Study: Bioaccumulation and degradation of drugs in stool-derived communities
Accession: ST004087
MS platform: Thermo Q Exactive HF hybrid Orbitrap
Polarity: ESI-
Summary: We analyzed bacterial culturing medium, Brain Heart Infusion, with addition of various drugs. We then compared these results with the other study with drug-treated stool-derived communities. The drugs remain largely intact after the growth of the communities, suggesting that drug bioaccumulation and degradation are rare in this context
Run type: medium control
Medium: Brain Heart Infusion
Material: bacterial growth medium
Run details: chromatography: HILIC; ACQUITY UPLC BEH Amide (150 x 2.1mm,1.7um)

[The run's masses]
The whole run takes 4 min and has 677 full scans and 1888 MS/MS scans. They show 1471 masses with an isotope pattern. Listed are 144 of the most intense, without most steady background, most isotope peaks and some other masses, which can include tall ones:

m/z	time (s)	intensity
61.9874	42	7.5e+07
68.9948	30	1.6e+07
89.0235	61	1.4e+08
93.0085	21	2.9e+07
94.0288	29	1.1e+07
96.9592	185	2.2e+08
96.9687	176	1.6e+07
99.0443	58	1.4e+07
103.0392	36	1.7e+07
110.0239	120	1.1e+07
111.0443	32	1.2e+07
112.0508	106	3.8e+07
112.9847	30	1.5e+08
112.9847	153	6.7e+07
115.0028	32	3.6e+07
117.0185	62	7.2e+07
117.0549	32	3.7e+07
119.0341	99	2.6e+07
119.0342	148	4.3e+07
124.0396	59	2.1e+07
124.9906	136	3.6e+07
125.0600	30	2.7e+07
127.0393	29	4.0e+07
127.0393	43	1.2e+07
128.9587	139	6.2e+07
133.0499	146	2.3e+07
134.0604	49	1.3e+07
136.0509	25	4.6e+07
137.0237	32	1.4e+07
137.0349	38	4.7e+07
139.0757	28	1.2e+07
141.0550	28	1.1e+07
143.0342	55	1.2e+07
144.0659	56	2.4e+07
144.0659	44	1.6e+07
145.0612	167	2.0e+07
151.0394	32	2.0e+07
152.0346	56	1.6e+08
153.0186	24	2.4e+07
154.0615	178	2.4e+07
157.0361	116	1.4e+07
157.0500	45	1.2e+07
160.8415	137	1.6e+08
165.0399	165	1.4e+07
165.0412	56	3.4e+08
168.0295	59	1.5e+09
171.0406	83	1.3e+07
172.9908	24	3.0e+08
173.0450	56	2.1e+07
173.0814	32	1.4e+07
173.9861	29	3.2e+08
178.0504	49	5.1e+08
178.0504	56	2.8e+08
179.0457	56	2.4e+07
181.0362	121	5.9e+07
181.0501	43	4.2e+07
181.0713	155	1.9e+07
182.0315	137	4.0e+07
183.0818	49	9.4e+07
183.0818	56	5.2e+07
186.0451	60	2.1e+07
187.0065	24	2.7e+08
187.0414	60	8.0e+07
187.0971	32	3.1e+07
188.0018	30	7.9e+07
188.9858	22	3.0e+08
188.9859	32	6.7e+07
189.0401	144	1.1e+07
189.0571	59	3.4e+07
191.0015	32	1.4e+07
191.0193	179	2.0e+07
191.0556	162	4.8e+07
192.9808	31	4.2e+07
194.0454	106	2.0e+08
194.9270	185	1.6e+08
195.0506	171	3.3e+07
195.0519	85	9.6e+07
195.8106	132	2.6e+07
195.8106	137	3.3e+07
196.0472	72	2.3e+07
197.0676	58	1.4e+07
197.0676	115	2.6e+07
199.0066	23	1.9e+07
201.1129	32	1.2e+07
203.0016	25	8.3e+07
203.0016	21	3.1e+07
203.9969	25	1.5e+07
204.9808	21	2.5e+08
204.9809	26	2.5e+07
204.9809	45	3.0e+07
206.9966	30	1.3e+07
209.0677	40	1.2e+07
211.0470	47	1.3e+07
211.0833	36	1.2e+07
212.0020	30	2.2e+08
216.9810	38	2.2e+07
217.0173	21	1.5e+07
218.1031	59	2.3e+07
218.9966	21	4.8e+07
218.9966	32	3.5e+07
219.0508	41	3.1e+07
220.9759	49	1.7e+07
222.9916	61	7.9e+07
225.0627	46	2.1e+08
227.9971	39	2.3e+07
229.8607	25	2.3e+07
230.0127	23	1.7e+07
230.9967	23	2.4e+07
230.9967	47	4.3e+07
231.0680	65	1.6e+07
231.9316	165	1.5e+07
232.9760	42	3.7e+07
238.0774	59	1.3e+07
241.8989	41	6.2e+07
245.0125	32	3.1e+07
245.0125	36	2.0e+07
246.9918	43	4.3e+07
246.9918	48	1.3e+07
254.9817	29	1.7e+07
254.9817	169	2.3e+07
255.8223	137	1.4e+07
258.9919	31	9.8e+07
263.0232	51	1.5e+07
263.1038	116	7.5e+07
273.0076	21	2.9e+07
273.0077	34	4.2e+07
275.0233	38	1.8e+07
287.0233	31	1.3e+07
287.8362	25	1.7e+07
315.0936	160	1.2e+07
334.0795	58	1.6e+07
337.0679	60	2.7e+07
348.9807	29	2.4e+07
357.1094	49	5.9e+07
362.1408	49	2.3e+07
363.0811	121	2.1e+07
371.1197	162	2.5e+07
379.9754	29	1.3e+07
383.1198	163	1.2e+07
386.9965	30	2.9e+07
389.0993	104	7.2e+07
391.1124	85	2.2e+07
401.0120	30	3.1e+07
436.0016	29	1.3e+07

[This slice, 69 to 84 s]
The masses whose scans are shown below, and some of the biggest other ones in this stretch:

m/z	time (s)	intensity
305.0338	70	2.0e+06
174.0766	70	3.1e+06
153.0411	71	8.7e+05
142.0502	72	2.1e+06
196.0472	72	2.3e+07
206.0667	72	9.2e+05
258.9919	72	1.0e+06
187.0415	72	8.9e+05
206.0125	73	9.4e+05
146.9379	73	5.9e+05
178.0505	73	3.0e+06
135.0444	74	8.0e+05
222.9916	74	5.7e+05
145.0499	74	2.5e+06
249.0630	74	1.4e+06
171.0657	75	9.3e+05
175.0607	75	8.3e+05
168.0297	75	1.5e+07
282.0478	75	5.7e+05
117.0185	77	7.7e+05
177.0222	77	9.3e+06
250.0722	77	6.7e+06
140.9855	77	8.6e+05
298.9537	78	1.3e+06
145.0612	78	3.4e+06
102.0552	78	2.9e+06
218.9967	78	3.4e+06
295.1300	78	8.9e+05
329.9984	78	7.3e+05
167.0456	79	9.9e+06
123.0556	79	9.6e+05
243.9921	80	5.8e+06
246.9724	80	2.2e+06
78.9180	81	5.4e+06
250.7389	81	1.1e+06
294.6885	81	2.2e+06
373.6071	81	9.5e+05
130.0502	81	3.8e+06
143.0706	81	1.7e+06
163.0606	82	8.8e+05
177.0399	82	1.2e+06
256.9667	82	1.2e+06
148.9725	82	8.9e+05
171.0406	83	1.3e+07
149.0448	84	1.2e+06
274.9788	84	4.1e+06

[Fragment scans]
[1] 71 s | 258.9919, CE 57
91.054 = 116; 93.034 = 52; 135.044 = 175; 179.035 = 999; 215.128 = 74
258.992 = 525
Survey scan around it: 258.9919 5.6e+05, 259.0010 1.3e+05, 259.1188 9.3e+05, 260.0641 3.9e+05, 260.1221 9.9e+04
Likely formula C9H8O7S ([M-H]-, ion C9H7O7S-). The spectrum may be mixed.
Structure candidates for C9H8O7S [M-H]-, most likely first: Caffeic acid 4-O-sulfate, O=C(O)C=Cc1ccc(OS(=O)(=O)O)c(O)c1: 0.06; caffeic acid 3-sulfate, O=C(O)C=Cc1ccc(O)c(OS(=O)(=O)O)c1: 0.05; 2-hydroxy-3-(4-sulfooxyphenyl)prop-2-enoic acid, O=C(O)C(O)=Cc1ccc(OS(=O)(=O)O)cc1: 0.03; other: 0.86

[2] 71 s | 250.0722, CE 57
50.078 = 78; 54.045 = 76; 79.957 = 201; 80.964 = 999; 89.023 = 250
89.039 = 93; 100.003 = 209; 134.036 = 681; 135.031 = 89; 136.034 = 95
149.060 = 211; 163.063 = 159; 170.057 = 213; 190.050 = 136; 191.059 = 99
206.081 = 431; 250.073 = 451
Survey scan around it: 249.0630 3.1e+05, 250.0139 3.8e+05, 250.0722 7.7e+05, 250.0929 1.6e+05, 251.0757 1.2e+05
Ion formula C12H12NO5-; adduct and structure open. A better scan would help confirm this.

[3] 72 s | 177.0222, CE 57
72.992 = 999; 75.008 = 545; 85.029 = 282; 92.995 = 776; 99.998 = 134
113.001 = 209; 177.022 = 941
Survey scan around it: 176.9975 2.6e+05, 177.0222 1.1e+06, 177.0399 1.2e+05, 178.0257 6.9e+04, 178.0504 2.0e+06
Tentatively 2,3-dihydroxy-5-methylthio-4-pentenoic acid, CSC=CC(O)C(O)C(=O)O (C6H10O4S, [M-H]-).
Structure candidates for C6H10O4S [M-H]-, most likely first: 2,3-dihydroxy-5-methylthio-4-pentenoic acid, CSC=CC(O)C(O)C(=O)O: 0.62; other: 0.38

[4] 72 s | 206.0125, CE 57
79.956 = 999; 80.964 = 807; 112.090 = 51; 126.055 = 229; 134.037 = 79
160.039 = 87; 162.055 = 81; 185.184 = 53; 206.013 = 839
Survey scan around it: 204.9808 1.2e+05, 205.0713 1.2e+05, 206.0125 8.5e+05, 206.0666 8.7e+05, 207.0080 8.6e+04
Tentative composition C6H8NO5S-. The spectrum may be mixed.

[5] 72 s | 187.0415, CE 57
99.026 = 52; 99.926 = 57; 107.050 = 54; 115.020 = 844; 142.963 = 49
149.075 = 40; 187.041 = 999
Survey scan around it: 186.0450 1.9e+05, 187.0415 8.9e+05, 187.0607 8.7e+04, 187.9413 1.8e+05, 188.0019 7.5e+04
Formula candidates: C8H11O3S-, score 0.62. The first would be C8H12O3S as [M-H]-.

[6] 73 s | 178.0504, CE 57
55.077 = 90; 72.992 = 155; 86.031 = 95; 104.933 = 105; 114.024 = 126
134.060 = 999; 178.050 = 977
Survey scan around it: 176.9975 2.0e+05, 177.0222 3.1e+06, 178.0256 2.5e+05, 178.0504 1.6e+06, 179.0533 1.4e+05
Tentative composition C9H8NO3-. May be an in-source fragment.

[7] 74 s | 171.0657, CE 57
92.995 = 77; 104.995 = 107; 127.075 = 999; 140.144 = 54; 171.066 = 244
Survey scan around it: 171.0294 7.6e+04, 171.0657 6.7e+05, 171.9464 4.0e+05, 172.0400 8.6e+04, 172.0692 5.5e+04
Likely formula C8H12O4 ([M-H]-, ion C8H11O4-).
Structure candidates for C8H12O4 [M-H]-, most likely first: 1,4-Cyclohexanedicarboxylic acid, O=C(O)C1CCC(C(=O)O)CC1: 0.15; 1,3-Cyclohexanedicarboxylic acid, O=C(O)C1CCCC(C(=O)O)C1: 0.06; cyclohexane-1,1-dicarboxylic acid, O=C(O)C1(C(=O)O)CCCCC1: 0.05; 1,2-Cyclohexanedicarboxylic acid, O=C(O)C1CCCCC1C(=O)O: 0.04; other: 0.70

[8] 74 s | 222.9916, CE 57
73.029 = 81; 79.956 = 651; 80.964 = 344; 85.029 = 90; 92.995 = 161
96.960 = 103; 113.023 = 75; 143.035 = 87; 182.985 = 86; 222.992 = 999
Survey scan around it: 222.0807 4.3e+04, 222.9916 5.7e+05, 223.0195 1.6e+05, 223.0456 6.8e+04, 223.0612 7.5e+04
Reads as inorganic or metal-containing ion.

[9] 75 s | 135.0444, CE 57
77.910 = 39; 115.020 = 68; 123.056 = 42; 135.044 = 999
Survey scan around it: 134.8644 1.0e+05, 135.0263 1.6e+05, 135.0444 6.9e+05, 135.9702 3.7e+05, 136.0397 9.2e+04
Tentative composition C8H7O2-.

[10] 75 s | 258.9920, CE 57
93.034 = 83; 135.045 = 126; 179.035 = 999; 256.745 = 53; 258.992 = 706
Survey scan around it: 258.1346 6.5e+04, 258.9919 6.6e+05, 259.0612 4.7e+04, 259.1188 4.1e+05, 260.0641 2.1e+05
Likely formula C9H8O7S ([M-H]-, ion C9H7O7S-).
Structure candidates for C9H8O7S [M-H]-, most likely first: Caffeic acid 4-O-sulfate, O=C(O)C=Cc1ccc(OS(=O)(=O)O)c(O)c1: 0.06; caffeic acid 3-sulfate, O=C(O)C=Cc1ccc(O)c(OS(=O)(=O)O)c1: 0.05; 2-hydroxy-3-(4-sulfooxyphenyl)prop-2-enoic acid, O=C(O)C(O)=Cc1ccc(OS(=O)(=O)O)cc1: 0.03; other: 0.86

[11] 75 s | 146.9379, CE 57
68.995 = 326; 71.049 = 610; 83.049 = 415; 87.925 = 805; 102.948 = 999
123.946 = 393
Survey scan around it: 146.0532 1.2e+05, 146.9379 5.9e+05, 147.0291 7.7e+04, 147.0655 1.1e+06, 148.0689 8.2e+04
Probably not a sample metabolite as such: iron adduct ion, FeC2H3O4-. A better scan would help confirm this. The spectrum may be mixed.

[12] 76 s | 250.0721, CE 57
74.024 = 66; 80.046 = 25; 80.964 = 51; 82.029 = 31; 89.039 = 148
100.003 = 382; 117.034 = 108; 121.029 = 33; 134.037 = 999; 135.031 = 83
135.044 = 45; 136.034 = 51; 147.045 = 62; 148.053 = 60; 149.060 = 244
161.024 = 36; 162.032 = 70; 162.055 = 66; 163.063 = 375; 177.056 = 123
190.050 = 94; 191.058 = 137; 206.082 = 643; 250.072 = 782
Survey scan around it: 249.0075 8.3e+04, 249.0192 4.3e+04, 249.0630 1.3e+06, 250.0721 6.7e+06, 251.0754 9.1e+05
Tentatively N-feruloylglycine, COc1cc(C=CC(=O)NCC(=O)O)ccc1O (C12H13NO5, [M-H]-). Class: Carboxylic acids and derivatives.
Structure candidates for C12H13NO5 [M-H]-, most likely first: N-feruloylglycine, COc1cc(C=CC(=O)NCC(=O)O)ccc1O: 0.52; other: 0.48

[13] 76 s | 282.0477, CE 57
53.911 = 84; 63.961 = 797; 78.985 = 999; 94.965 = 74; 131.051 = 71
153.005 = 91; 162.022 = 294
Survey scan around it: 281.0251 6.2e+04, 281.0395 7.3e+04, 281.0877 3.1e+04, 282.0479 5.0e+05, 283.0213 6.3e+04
Likely formula C9H17NO5S2 ([M-H]-, ion C9H16NO5S2-).
Structure candidates for C9H17NO5S2 [M-H]-, most likely first: CC(=O)NC(CSCCCS(C)(=O)=O)C(=O)O (in silico): 0.10; other: 0.90

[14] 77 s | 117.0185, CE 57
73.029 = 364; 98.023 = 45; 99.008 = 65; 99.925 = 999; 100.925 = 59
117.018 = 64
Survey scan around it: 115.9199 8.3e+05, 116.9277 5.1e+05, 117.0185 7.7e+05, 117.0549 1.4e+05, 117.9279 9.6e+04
Ion formula C4H5O4-; adduct and structure open. May be an in-source fragment. The spectrum may be mixed.

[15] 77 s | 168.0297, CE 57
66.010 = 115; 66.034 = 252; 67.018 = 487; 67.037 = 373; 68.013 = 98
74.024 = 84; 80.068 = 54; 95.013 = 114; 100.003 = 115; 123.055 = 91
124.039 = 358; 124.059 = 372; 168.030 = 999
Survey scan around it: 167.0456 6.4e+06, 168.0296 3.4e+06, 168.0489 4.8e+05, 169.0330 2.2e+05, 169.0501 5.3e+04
Tentatively N-(2-furoyl)glycine, O=C(O)CNC(=O)c1ccco1 (C7H7NO4, [M-H]-). A better scan would help confirm this.
Structure candidates for C7H7NO4 [M-H]-, most likely first: N-(2-furoyl)glycine, O=C(O)CNC(=O)c1ccco1: 0.52; 2-(furan-3-carbonylamino)acetic acid, O=C(O)CNC(=O)c1ccoc1: 0.10; other: 0.38

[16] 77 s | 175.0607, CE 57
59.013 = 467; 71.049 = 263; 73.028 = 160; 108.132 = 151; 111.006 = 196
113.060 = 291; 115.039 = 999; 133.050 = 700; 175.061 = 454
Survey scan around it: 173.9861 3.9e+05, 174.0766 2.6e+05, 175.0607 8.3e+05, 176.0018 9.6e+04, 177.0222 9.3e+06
Ion formula C7H11O5-; adduct and structure open.

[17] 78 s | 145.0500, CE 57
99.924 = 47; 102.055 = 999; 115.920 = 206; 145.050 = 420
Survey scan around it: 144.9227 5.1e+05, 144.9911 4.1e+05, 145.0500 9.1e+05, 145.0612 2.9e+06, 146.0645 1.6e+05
Ion formula C6H9O4-; adduct and structure open. A better scan would help confirm this. Some main peaks are unassigned, so the spectrum may be mixed. The spectrum may be mixed.

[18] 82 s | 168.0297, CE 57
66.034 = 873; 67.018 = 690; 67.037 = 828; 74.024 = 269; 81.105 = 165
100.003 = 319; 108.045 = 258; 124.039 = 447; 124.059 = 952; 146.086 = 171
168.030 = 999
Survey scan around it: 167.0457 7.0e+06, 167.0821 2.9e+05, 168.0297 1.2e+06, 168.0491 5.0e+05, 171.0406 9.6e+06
Ion formula C7H6NO4-; adduct and structure open.

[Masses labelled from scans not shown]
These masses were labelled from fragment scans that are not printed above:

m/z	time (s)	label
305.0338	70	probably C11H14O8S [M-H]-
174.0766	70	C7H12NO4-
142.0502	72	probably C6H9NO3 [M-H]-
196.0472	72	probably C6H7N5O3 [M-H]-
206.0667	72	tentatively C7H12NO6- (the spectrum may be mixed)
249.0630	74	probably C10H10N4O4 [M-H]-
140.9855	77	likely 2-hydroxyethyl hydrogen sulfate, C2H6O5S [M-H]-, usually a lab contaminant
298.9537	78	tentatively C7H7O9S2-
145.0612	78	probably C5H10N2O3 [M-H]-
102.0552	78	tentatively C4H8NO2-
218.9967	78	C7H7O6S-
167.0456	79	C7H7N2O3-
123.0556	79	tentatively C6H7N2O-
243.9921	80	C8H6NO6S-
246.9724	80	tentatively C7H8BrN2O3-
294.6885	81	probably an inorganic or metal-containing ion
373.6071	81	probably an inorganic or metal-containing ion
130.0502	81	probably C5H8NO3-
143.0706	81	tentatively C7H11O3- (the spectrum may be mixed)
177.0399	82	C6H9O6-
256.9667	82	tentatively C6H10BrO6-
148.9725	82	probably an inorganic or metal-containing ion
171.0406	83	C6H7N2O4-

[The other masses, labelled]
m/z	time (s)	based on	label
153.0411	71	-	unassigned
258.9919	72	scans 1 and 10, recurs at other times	probably C9H8O7S [M-H]- (the spectrum may be mixed) (perhaps background, or a peak's tail)
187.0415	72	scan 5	unassigned
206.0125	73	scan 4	tentatively C6H8NO5S- (the spectrum may be mixed)
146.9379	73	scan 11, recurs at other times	probably an iron adduct ion (perhaps background, or a peak's tail)
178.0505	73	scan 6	tentatively C9H8NO3-
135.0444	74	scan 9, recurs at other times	tentatively C8H7O2- (perhaps background, or a peak's tail)
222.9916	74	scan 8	probably an inorganic or metal-containing ion
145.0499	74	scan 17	probably C6H9O4- (the spectrum may be mixed)
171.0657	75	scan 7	probably C8H12O4 [M-H]-
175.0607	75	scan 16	C7H11O5-
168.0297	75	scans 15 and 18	tentatively N-(2-furoyl)glycine, C7H7NO4 [M-H]-
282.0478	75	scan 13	probably C9H17NO5S2 [M-H]-
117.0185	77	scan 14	probably C4H5O4- (the spectrum may be mixed)
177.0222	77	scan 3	tentatively 2,3-dihydroxy-5-methylthio-4-pentenoic acid, C6H10O4S [M-H]-
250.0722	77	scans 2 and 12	tentatively N-feruloylglycine, C12H13NO5 [M-H]-
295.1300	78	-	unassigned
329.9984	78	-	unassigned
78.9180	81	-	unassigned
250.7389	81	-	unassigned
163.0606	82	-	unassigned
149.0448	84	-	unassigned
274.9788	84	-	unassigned